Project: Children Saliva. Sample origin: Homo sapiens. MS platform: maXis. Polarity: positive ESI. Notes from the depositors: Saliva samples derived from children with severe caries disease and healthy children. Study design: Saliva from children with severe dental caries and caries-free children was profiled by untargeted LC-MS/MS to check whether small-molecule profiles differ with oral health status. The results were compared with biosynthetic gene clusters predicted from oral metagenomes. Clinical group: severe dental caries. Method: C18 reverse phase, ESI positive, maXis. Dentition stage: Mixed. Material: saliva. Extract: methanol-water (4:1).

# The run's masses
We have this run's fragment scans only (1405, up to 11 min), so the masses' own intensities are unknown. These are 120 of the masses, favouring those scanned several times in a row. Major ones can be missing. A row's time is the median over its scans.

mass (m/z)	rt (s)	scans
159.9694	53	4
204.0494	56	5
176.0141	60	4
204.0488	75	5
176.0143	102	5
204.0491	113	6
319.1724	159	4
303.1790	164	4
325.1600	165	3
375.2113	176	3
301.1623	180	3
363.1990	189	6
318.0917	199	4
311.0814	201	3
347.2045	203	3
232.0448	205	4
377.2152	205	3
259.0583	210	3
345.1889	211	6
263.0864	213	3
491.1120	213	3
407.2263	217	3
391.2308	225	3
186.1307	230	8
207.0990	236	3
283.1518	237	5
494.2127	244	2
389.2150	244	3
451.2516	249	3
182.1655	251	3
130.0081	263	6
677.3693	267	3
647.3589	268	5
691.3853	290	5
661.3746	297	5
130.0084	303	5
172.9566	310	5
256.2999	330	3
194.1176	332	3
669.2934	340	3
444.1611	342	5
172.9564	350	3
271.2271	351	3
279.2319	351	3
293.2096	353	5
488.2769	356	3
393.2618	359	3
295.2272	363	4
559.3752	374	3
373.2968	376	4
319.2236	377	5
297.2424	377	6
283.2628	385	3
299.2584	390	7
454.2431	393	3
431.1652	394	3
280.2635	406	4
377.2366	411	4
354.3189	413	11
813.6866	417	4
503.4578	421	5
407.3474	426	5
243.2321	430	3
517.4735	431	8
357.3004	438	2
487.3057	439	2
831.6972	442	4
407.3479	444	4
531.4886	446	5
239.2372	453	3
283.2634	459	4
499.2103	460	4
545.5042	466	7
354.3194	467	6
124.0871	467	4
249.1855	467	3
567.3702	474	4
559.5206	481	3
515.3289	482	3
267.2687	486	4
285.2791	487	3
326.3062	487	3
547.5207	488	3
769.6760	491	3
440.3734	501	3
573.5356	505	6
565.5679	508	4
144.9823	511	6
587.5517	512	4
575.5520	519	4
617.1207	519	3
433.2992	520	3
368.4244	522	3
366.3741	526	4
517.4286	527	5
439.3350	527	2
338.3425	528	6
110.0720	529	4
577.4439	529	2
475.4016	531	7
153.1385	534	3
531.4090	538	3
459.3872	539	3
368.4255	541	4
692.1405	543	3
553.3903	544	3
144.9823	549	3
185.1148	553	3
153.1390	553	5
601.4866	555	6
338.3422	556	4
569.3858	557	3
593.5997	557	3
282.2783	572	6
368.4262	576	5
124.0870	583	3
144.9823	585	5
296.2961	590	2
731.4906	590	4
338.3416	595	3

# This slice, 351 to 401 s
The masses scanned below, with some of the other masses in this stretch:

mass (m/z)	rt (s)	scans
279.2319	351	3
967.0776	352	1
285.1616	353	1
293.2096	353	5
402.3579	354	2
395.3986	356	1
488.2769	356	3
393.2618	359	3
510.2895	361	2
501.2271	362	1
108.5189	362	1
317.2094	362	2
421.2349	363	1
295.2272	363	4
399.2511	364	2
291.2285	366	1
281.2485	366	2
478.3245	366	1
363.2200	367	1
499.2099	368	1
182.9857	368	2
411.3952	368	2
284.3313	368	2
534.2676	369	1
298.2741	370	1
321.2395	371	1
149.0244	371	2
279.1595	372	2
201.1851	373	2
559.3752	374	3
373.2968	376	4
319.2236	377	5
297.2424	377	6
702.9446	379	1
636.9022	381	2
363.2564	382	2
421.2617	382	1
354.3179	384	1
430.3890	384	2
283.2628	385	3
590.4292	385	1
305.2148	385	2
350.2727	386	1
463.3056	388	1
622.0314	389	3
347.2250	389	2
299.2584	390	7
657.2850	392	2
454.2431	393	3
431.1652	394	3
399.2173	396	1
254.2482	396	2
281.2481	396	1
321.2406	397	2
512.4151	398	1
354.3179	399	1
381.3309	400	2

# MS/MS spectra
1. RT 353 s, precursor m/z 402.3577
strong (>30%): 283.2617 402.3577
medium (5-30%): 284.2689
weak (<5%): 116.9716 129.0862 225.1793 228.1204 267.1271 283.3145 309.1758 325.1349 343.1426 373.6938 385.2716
Ion formula probably C23H48NO4+. A better scan would help confirm this. Confidence 0.86.
Peaks:
283.2617 = C18H35O2+
402.3577 = precursor

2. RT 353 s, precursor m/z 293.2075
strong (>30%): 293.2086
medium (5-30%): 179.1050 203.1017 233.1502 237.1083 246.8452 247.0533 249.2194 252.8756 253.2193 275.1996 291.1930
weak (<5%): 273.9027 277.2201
Ion formula probably C16H30NaO3+. Another ion of the same compound would help confirm this.

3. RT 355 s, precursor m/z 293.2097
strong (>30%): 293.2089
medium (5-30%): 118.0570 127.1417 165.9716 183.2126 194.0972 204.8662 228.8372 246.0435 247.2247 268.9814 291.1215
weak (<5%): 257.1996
Ion formula probably C16H30NaO3+. Another ion of the same compound would help confirm this.

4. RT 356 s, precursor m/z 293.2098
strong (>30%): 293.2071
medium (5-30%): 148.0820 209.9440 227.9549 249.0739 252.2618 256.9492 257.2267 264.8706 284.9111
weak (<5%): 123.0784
Ion formula probably C16H30NaO3+. Another ion of the same compound would help confirm this. Some main peaks are unassigned, so the spectrum may be mixed.

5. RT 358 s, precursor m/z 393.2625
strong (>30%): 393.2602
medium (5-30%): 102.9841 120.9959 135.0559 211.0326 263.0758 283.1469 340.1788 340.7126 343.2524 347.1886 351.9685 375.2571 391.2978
Ion formula probably C21H38NaO5+. Another ion of the same compound would help confirm this. Some main peaks are unassigned, so the spectrum may be mixed.

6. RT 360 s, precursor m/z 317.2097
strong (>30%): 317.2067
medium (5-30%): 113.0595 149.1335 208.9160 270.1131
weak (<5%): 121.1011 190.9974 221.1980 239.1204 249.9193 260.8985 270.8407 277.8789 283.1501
The ion is C18H30NaO3+. Another ion of the same compound would help confirm this.

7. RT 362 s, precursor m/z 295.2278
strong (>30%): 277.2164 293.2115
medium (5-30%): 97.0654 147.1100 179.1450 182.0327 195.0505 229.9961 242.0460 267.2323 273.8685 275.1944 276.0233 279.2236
The ion is C18H31O3+.

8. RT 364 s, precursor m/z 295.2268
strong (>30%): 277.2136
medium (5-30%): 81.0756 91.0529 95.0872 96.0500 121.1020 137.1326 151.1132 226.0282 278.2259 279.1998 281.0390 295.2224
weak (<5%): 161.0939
The ion is C18H31O3+. A better scan would help confirm this.

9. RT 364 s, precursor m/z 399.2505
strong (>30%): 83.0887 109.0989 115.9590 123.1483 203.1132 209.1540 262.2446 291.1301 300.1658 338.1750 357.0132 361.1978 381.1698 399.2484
Ion formula probably C18H40O7P+. A better scan would help confirm this. Some main peaks are unassigned, so the spectrum may be mixed.

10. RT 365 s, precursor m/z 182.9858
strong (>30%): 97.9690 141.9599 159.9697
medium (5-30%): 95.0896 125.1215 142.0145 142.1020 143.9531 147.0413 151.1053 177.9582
Reads as iron adduct ion (FeC5H7N2O2+). Confidence 0.70.

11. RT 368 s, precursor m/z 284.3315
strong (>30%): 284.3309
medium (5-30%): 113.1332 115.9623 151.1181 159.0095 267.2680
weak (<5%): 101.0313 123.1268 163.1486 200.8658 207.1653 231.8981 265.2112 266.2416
Ion formula probably C19H42N+.

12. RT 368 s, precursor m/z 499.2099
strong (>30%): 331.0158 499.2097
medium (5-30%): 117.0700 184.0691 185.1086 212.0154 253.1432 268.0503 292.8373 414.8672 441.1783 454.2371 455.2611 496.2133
Fragments with one fitting formula: 117.0700 C9H9+. Formula: undetermined. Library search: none.

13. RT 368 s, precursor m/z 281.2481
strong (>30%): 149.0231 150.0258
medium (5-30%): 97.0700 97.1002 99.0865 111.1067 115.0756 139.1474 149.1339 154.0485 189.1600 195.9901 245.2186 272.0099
Ion formula probably C18H33O2+. Some main peaks are unassigned, so the spectrum may be mixed.

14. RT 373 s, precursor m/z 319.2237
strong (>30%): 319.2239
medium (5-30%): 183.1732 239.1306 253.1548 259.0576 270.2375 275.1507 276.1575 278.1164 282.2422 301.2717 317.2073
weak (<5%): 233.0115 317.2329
Ion formula probably C18H32NaO3+. Another ion of the same compound would help confirm this.

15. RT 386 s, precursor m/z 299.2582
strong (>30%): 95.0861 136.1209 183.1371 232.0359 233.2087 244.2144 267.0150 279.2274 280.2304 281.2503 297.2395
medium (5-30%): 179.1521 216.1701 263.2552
Likely formula C18H34O3 ([M+H]+, ion C18H35O3+). Some main peaks are unassigned, so the spectrum may be mixed.

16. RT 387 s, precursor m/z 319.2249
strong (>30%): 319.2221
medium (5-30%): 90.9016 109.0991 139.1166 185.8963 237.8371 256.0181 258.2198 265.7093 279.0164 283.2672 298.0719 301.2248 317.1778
The ion is C18H32NaO3+. Another ion of the same compound would help confirm this.

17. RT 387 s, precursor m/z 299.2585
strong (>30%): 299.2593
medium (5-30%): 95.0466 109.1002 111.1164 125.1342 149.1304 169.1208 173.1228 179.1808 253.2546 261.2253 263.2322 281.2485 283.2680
The ion is C18H35O3+.

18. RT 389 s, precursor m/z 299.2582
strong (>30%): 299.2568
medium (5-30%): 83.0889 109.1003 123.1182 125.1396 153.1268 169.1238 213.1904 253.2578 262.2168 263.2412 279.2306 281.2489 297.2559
The ion is C18H35O3+.

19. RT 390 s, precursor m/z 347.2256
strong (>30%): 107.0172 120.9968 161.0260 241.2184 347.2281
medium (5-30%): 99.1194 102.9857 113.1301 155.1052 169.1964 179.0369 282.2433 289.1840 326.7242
Formula: undetermined. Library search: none.

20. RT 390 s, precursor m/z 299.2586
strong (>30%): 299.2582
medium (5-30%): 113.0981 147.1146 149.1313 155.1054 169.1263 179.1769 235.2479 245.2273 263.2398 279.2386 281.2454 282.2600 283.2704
The ion is C18H35O3+.

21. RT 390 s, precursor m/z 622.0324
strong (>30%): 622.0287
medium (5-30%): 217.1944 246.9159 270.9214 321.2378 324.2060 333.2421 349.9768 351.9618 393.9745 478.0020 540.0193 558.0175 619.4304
Precursor loses CH2O2 + H2O to 558.0175. Formula: undetermined. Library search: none.

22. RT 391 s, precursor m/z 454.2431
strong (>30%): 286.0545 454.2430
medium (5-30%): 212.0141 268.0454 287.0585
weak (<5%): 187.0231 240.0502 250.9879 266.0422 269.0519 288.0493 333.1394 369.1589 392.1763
Candidate ion formulas, none certain: C23H36NO8+ 0.26. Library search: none.

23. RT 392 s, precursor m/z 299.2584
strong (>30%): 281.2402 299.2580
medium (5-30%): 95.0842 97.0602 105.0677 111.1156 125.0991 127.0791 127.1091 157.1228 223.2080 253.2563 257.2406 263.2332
Likely formula C18H34O3 ([M+H]+, ion C18H35O3+).

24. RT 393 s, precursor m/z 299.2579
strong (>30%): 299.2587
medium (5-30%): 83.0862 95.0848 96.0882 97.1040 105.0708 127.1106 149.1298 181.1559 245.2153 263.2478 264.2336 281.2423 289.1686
The ion is C18H35O3+.

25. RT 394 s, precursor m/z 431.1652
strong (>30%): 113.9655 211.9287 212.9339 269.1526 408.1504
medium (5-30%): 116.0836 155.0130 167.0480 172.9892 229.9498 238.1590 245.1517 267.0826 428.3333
Formula: undetermined. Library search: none.

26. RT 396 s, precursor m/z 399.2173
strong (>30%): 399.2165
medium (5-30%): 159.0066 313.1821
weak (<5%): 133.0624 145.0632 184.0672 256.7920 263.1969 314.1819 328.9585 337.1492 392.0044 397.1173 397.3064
Ion formula probably C19H36NaO5S+. Another ion of the same compound would help confirm this.

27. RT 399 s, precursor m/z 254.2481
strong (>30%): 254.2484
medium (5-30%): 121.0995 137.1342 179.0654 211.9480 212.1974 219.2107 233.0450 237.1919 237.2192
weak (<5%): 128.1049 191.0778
The ion is C16H32NO+.

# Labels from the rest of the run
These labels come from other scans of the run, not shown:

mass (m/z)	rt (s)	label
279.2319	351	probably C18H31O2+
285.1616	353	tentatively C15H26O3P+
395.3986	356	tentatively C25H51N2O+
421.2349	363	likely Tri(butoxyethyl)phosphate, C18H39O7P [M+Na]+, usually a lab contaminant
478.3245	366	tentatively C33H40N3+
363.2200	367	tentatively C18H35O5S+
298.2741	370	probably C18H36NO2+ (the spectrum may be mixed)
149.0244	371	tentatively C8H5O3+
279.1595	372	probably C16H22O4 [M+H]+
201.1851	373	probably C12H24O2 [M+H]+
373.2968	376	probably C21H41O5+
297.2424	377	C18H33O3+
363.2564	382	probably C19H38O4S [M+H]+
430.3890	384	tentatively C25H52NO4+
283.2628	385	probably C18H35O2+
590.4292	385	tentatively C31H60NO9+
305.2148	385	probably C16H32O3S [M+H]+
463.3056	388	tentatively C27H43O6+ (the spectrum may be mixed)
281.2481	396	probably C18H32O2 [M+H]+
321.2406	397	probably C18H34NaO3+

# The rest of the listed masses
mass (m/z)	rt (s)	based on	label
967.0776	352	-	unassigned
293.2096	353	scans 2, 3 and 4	tentatively C16H30NaO3+
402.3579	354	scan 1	tentatively C23H48NO4+
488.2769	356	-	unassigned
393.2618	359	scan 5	tentatively C21H38NaO5+ (the spectrum may be mixed)
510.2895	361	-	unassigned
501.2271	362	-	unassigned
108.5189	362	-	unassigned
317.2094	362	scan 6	probably C18H30NaO3+
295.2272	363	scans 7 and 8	probably C18H31O3+
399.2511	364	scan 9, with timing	probably [M+H]+ of the molecule that gives 421.2349 (likely Tri(butoxyethyl)phosphate), usually a lab contaminant
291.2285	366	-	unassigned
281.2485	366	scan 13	tentatively C18H33O2+ (the spectrum may be mixed)
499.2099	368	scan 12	unassigned
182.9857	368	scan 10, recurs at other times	probably an iron adduct ion (perhaps background, or a peak's tail)
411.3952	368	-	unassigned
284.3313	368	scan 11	tentatively C19H42N+
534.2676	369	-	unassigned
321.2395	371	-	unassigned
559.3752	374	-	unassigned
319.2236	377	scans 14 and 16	tentatively C18H32NaO3+
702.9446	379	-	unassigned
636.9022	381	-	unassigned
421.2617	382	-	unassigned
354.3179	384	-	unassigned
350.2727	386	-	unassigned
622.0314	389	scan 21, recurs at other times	unassigned (perhaps background, or a peak's tail)
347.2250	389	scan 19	unassigned
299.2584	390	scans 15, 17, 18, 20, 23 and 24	probably C18H34O3 [M+H]+ (the spectrum may be mixed)
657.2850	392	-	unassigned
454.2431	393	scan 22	unassigned
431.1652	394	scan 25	unassigned
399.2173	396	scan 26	tentatively C19H36NaO5S+
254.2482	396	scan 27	probably C16H32NO+
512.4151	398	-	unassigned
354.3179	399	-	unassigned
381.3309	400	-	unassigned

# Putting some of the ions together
- At 363 s, 2 masses probably come from one molecule, likely Tri(butoxyethyl)phosphate (C18H39O7P), usually a lab contaminant: 421.2349 [M+Na]+ and 399.2511 [M+H]+.